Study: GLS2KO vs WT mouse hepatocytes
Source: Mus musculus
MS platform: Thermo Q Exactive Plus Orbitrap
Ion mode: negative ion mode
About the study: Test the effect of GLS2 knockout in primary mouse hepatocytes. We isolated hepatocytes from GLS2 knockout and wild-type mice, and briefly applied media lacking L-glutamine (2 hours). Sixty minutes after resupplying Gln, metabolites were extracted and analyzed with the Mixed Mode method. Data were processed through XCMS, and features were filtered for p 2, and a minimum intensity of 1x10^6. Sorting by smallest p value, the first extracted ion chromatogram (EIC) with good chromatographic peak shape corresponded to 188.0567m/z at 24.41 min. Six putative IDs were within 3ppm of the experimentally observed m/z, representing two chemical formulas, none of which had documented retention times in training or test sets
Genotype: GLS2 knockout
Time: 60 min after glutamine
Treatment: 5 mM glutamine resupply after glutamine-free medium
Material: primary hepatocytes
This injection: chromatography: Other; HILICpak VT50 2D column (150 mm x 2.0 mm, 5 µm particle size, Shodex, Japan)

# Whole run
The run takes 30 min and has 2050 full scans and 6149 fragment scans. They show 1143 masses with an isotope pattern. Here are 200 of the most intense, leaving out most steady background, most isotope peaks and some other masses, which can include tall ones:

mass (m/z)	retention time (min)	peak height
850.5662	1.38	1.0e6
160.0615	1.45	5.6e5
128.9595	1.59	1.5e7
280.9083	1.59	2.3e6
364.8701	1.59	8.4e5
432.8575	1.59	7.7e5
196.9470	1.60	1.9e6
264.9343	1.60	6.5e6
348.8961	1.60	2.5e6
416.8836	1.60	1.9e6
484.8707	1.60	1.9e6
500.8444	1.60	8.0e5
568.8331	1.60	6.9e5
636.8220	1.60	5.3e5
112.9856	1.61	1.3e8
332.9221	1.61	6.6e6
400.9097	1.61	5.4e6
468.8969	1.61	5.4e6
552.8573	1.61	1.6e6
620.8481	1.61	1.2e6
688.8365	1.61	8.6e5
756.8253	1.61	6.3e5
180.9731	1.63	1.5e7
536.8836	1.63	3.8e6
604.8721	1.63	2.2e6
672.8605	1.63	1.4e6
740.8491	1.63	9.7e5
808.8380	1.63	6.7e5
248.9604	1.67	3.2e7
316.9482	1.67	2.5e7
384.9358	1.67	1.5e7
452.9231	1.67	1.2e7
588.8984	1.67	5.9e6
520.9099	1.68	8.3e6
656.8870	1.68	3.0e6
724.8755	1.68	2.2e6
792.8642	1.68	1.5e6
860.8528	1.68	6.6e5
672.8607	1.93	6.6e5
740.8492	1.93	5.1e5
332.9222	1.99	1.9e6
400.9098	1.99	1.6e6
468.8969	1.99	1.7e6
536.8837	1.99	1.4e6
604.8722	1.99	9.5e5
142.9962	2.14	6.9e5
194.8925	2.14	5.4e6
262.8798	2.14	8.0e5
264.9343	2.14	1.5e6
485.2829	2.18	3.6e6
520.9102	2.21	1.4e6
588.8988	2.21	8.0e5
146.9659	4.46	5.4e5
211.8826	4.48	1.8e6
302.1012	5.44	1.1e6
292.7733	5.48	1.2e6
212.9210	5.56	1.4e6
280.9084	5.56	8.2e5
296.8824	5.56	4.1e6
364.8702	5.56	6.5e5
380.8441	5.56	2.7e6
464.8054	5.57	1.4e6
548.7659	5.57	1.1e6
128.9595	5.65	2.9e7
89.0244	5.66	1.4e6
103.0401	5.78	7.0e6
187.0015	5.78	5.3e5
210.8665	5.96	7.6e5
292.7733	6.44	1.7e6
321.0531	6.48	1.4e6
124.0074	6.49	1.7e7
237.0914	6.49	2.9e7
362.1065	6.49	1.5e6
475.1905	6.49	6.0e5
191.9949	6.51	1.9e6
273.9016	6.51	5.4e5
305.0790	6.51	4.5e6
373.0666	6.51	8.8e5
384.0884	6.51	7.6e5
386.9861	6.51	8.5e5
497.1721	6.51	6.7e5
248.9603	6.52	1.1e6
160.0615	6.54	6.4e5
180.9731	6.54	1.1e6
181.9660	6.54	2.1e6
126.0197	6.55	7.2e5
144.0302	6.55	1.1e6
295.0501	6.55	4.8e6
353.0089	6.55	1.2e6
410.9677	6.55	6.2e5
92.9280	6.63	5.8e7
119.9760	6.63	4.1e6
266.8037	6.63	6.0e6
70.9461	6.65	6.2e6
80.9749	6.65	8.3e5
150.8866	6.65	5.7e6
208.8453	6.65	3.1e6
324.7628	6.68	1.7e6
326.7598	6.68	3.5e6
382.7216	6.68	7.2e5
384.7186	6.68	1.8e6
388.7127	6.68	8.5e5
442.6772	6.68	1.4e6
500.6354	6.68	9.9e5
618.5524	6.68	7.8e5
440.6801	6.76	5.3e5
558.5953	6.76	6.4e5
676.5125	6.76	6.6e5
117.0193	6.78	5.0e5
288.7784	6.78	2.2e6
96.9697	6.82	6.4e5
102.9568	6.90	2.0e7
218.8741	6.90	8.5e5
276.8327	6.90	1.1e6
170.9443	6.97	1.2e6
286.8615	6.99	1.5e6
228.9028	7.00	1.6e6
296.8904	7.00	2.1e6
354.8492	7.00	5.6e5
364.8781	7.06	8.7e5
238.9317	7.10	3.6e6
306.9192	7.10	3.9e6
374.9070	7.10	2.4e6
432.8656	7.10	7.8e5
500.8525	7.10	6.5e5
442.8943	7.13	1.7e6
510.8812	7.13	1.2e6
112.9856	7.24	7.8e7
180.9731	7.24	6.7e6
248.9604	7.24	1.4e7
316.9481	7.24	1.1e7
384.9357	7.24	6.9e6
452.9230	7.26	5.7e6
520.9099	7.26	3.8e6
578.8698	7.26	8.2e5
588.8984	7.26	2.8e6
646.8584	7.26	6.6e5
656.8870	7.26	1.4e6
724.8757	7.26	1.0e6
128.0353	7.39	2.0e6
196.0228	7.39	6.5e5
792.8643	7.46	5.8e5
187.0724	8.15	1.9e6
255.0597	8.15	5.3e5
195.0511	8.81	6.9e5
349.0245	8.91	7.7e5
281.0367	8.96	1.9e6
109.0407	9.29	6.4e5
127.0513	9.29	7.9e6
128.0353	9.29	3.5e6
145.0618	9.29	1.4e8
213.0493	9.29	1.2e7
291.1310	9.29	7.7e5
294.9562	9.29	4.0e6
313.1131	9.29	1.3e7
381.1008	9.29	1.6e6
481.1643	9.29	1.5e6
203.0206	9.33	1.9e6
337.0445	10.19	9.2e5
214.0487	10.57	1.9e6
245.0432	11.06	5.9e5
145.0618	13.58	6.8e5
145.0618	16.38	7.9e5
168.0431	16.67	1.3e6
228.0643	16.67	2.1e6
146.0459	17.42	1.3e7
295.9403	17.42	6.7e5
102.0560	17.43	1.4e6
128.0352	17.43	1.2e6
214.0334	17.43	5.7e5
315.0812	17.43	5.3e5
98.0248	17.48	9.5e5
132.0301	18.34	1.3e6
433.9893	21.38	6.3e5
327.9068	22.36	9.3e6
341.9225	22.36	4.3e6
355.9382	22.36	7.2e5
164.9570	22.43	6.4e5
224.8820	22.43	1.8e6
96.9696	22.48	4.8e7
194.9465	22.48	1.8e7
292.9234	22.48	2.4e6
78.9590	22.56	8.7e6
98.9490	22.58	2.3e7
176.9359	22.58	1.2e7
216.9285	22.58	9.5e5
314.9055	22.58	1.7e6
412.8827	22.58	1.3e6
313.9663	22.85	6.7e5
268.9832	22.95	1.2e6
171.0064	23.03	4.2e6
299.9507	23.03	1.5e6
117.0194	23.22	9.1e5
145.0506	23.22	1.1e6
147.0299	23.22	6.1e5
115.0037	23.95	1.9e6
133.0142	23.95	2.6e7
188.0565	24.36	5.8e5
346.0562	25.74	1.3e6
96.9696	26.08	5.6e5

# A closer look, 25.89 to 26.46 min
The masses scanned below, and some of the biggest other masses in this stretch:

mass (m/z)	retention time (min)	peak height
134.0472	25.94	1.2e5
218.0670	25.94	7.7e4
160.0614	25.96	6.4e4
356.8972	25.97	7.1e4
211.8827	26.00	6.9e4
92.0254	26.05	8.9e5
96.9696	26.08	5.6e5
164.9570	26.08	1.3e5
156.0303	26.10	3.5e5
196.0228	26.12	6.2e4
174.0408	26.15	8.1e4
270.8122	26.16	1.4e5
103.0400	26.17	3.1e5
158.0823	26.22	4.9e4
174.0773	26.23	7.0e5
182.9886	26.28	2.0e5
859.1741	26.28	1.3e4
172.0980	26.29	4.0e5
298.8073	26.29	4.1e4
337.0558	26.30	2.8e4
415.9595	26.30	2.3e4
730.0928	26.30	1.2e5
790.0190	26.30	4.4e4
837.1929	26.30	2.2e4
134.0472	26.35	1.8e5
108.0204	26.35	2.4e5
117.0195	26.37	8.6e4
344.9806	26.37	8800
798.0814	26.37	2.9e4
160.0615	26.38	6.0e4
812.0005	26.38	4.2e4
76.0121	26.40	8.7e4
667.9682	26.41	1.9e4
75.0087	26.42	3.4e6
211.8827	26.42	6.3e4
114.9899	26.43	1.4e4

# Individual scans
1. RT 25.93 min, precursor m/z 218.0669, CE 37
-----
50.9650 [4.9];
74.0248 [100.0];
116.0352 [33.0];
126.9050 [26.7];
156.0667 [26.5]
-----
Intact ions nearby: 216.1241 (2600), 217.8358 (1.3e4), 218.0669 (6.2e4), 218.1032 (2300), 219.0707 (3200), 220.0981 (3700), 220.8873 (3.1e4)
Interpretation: C8H12NO6-; most likely C8H13NO6 as [M-H]-. No structure assigned. Confidence 0.98.
Fragment ions:
- m/z 156.0667 C7H10NO3- (CH2O3 lost)
- m/z 116.0352 C4H6NO3- (C4H6O3 lost)
- m/z 74.0248 C2H4NO2- (C6H8O4 lost)
Candidates for C8H13NO6 [M-H]-, with the chance of each:
- 0.13 CC(O)(CC(=O)O)CC(=O)NCC(=O)O
- 0.87 something else

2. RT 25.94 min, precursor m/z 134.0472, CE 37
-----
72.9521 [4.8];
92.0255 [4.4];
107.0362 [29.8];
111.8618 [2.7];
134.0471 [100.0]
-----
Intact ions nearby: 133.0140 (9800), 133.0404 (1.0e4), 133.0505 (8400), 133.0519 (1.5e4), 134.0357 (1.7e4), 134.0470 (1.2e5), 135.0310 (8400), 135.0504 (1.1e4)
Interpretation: Composition C5H4N5-; not identified further. Confidence 1.00.
Fragment ions:
- m/z 134.0471 precursor
- m/z 107.0362 C4H3N4- (HCN lost)
- m/z 92.0255 C4H2N3- (CH2N2 lost)

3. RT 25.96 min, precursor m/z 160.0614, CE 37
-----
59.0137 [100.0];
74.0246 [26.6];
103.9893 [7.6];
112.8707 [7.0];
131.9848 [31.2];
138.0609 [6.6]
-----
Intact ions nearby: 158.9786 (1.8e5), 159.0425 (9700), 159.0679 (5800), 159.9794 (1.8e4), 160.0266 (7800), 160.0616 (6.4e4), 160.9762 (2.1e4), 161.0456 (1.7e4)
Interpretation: Composition C6H10NO4-; not identified further. Confidence 0.99.
Fragment ions:
- m/z 74.0246 C2H4NO2- (C4H6O2 lost)
- m/z 59.0137 C2H3O2- (C4H7NO2 lost)

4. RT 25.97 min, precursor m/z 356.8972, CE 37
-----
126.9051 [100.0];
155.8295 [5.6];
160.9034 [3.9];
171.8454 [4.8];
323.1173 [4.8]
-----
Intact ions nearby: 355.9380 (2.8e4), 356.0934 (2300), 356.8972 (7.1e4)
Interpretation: Reads as inorganic or metal-containing ion. Confidence 0.65.

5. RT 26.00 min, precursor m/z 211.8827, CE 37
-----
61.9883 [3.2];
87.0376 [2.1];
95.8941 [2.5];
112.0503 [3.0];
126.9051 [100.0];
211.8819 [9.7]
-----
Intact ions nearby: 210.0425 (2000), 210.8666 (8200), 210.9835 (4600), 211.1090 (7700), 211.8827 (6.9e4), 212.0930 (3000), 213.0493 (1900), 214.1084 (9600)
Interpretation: Reads as inorganic or metal-containing ion. Confidence 0.65.

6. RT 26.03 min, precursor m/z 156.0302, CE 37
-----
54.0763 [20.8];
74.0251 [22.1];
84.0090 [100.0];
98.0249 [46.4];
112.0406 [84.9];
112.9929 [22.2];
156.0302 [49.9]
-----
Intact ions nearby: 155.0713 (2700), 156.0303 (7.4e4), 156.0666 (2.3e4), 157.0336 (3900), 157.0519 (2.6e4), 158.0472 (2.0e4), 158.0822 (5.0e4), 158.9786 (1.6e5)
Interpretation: Composition C6H6NO4-; not identified further. Confidence 1.00.
Fragment ions:
- m/z 156.0302 precursor
- m/z 112.0406 C5H6NO2- (CO2 lost)
- m/z 98.0249 C4H4NO2- (C2H2O2 lost)
- m/z 84.0090 C3H2NO2- (C3H4O2 lost)
- m/z 74.0251 C2H4NO2- (C4H2O2 lost)

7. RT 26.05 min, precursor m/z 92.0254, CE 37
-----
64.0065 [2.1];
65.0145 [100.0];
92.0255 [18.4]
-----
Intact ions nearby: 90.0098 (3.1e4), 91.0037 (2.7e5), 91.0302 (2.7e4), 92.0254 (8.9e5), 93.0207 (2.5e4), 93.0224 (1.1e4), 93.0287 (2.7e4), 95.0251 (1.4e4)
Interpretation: C4H2N3-; most likely C4H3N3 as [M-H]-. No structure assigned. Confidence 0.99.
Fragment ions:
- m/z 92.0255 precursor
- m/z 65.0145 C3HN2- (HCN lost)
Candidates for C4H3N3 [M-H]-, with the chance of each:
- 0.29 2-(aminomethylidene)propanedinitrile, N#CC(C#N)=CN
- 0.05 2-aminobut-2-enedinitrile, N#CC=C(N)C#N
- 0.04 1H-pyrazole-4-carbonitrile, N#Cc1cn[nH]c1
- 0.62 something else

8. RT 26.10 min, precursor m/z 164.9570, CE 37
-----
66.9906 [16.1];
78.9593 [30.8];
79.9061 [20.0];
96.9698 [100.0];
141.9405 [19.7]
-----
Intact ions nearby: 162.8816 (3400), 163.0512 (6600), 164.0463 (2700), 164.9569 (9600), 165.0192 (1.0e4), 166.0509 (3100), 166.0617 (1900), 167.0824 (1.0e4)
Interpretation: Reads as inorganic or metal-containing ion. Confidence 0.65. The spectrum may be mixed.

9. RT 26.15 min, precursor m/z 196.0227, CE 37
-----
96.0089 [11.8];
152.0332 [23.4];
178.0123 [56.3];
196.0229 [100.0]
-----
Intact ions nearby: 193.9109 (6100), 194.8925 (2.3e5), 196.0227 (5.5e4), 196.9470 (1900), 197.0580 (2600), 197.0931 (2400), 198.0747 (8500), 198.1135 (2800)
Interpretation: C6H7NNaO5-; most likely C6H9NO5 as [M+Na-2H]-. No structure assigned. This ion alone may not settle the call. Confidence 0.92.
Fragment ions:
- m/z 196.0229 precursor
- m/z 178.0123 C6H5NNaO4- (H2O lost)
- m/z 152.0332 C5H7NNaO3- (CO2 lost)
- m/z 96.0089 C4H2NO2- (C2H5NaO3 lost)

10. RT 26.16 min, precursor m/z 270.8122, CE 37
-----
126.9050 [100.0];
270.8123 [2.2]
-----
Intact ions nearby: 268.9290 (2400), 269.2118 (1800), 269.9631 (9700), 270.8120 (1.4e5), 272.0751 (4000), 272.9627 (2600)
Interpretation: Reads as inorganic or metal-containing ion. Confidence 0.65.

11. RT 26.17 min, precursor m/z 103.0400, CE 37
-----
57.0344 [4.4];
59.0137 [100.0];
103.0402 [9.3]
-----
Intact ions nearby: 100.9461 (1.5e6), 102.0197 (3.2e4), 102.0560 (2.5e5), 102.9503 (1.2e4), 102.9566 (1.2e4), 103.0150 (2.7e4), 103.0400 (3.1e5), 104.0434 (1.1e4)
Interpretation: Composition C4H7O3-; not identified further. Confidence 1.00.
Fragment ions:
- m/z 103.0402 precursor
- m/z 59.0137 C2H3O2- (C2H4O lost)
- m/z 57.0344 C3H5O- (CH2O2 lost)

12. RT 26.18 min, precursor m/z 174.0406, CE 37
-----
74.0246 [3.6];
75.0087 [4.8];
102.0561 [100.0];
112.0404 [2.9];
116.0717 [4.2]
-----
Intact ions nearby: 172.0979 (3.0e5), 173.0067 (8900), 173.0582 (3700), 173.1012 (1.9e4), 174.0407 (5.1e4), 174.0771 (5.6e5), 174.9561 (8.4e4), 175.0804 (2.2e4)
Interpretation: Appears at about the same time as scan 9, and together they fit one molecule, C6H9NO5, as [M+Na-2H]- there and [M-H]- here. So this ion is probably C6H8NO5-.
Fragment ions:
- m/z 102.0561 C4H8NO2- (C2O3 lost)
- m/z 75.0087 C2H3O3- (C4H5NO2 lost)

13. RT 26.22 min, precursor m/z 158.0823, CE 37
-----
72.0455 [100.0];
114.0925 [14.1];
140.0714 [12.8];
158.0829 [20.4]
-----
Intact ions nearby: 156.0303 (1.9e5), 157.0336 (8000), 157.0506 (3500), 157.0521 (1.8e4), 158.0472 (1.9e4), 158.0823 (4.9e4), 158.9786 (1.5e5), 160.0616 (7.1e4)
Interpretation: C7H12NO3-; most likely C7H13NO3 as [M-H]-. No structure assigned. Confidence 0.93.
Fragment ions:
- m/z 158.0829 precursor
- m/z 140.0714 C7H10NO2- (H2O lost)
- m/z 114.0925 C6H12NO- (CO2 lost)
- m/z 72.0455 C3H6NO- (C4H6O2 lost)

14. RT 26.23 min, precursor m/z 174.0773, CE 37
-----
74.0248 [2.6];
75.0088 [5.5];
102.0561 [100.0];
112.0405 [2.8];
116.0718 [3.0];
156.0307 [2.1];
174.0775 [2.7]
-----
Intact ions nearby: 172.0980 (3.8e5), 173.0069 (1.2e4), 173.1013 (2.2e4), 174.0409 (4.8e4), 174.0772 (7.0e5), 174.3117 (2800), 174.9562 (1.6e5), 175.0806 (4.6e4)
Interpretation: Composition C7H12NO4-; not identified further. Confidence 1.00.
Fragment ions:
- m/z 174.0775 precursor
- m/z 102.0561 C4H8NO2- (C3H4O2 lost)
- m/z 75.0088 C2H3O3- (C5H9NO lost)

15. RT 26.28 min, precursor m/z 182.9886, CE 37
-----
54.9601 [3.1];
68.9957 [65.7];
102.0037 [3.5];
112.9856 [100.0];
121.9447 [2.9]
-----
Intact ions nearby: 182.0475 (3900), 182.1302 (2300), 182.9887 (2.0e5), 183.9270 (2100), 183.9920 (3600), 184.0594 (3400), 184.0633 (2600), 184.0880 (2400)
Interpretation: Composition C3HF6O2-; not identified further. Confidence 0.92.
Fragment ions:
- m/z 112.9856 C2F3O2- (CHF3 lost)
- m/z 68.9957 CF3- (C2HF3O2 lost)

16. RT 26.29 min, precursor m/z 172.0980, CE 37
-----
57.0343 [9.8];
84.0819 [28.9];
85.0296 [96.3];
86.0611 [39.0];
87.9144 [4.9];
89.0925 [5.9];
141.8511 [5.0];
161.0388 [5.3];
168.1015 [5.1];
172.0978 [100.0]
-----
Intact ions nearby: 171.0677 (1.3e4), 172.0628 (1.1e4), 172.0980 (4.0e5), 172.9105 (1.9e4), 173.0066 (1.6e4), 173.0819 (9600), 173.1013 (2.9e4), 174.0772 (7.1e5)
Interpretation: Composition C8H14NO3-; not identified further. Confidence 1.00.
Fragment ions:
- m/z 172.0978 precursor
- m/z 86.0611 C4H8NO- (C4H6O2 lost)
- m/z 85.0296 C4H5O2- (C4H9NO lost)
- m/z 84.0819 C5H10N- (C3H4O3 lost)
- m/z 57.0343 C3H5O- (C5H9NO2 lost)

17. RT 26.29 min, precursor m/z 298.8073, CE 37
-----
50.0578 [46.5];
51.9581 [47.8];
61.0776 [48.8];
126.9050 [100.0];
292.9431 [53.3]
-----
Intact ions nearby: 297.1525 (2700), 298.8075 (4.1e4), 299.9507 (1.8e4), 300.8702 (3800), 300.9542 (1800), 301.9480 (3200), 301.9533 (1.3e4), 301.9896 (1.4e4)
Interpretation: Reads as inorganic or metal-containing ion. Confidence 0.65.

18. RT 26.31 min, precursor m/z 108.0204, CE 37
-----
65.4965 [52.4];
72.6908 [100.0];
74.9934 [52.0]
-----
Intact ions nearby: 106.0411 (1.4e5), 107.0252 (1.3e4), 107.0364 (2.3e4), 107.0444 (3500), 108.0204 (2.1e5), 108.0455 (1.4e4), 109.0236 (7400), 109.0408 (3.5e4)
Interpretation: Composition C4H2N3O-; not identified further. This scan alone may not settle the call. Much of the strong signal is not assigned to this ion.

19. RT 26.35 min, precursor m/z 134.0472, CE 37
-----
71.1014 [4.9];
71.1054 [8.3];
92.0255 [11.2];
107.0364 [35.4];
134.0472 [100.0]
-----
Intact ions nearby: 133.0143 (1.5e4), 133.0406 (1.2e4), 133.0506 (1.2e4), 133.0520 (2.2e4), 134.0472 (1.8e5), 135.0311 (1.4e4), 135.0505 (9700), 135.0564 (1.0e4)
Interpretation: Composition C5H4N5-; not identified further. Confidence 1.00.
Fragment ions:
- m/z 134.0472 precursor
- m/z 107.0364 C4H3N4- (HCN lost)
- m/z 92.0255 C4H2N3- (CH2N2 lost)

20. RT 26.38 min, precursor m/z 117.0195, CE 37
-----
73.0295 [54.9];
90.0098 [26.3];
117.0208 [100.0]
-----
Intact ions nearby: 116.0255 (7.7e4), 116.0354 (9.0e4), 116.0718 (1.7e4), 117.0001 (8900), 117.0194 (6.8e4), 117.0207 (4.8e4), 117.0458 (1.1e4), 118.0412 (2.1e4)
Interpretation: Composition C4H5O4-; not identified further. Confidence 1.00.
Fragment ions:
- m/z 73.0295 C3H5O2- (CO2 lost)

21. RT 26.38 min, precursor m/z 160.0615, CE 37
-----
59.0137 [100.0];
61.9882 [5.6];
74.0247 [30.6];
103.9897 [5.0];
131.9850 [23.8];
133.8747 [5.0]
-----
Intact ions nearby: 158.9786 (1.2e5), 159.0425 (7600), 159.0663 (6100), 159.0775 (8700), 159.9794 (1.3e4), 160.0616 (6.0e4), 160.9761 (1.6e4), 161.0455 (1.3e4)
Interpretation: Composition C6H10NO4-; not identified further. Confidence 0.99.
Fragment ions:
- m/z 74.0247 C2H4NO2- (C4H6O2 lost)
- m/z 59.0137 C2H3O2- (C4H7NO2 lost)

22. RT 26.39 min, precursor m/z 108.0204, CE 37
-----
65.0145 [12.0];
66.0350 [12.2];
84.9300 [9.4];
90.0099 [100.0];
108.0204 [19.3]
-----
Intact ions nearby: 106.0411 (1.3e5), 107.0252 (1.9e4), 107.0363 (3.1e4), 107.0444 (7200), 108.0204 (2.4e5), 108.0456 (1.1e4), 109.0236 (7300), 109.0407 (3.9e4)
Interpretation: C4H2N3O-; most likely C4H3N3O as [M-H]-. No structure assigned. Confidence 0.98.
Fragment ions:
- m/z 108.0204 precursor
- m/z 90.0099 C4N3- (H2O lost)
- m/z 65.0145 C3HN2- (HNCO lost)
Candidates for C4H3N3O [M-H]-, with the chance of each:
- 0.20 2-[amino(hydroxy)methylidene]propanedinitrile, N#CC(C#N)=C(N)O
- 0.11 N#CCC(C#N)=NO (in silico)
- 0.07 2-[(hydroxyamino)methylidene]propanedinitrile, N#CC(C#N)=CNO
- 0.62 something else

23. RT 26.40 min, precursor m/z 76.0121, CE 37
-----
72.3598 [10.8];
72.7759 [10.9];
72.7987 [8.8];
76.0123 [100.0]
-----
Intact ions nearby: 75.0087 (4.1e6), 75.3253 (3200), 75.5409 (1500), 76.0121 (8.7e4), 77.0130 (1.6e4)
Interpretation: Composition C2H3O3-; not identified further. The selected precursor is its M+1 isotope peak.

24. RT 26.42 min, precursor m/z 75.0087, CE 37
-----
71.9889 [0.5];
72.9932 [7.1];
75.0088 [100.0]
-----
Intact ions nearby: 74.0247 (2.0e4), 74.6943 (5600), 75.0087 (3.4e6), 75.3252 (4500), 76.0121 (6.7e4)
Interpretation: C2H3O3-; most likely C2H4O3 as [M-H]-. No structure assigned.

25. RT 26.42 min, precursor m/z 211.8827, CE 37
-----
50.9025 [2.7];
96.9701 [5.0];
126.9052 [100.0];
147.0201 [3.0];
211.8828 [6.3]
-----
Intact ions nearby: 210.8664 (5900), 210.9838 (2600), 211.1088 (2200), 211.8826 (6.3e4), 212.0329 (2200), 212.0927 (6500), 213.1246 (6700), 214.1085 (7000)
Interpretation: Reads as inorganic or metal-containing ion. Confidence 0.65.

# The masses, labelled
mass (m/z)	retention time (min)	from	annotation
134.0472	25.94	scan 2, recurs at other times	C5H4N5- (perhaps background, or a peak's tail)
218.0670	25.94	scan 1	probably C8H13NO6 [M-H]-
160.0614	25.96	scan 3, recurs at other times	C6H10NO4- (perhaps background, or a peak's tail)
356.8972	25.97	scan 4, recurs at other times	probably an inorganic or metal-containing ion (perhaps background, or a peak's tail)
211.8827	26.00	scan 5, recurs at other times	probably an inorganic or metal-containing ion (perhaps background, or a peak's tail)
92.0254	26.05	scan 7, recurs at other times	probably C4H3N3 [M-H]- (perhaps background, or a peak's tail)
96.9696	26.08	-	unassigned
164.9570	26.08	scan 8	probably an inorganic or metal-containing ion
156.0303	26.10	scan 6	C6H6NO4-
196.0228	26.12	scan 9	probably C6H9NO5 [M+Na-2H]-
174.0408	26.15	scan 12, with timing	probably [M-H]- of the molecule that gives 196.0228 (C6H9NO5)
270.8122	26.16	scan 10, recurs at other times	probably an inorganic or metal-containing ion (perhaps background, or a peak's tail)
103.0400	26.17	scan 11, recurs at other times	C4H7O3- (perhaps background, or a peak's tail)
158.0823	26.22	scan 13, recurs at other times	probably C7H13NO3 [M-H]- (perhaps background, or a peak's tail)
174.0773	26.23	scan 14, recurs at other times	C7H12NO4- (perhaps background, or a peak's tail)
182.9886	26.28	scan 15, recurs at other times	C3HF6O2- (perhaps background, or a peak's tail)
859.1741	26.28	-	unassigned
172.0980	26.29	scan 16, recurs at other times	C8H14NO3- (perhaps background, or a peak's tail)
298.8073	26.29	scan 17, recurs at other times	probably an inorganic or metal-containing ion (perhaps background, or a peak's tail)
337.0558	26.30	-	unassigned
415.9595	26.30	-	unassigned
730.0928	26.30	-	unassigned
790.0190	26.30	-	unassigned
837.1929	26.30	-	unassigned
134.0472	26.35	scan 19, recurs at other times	C5H4N5- (perhaps background, or a peak's tail)
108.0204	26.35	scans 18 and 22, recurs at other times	probably C4H3N3O [M-H]- (perhaps background, or a peak's tail)
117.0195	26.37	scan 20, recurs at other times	C4H5O4- (perhaps background, or a peak's tail)
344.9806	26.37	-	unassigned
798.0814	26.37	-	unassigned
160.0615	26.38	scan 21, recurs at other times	C6H10NO4- (perhaps background, or a peak's tail)
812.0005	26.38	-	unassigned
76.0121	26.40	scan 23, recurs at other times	perhaps an isotope peak of C2H3O3- (perhaps background, or a peak's tail)
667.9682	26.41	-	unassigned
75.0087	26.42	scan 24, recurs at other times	probably C2H4O3 [M-H]- (perhaps background, or a peak's tail)
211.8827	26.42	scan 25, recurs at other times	probably an inorganic or metal-containing ion (perhaps background, or a peak's tail)
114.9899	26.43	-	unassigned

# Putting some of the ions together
- At 26.12 min, 2 masses probably come from one molecule, C6H9NO5: 196.0228 [M+Na-2H]- and 174.0408 [M-H]-.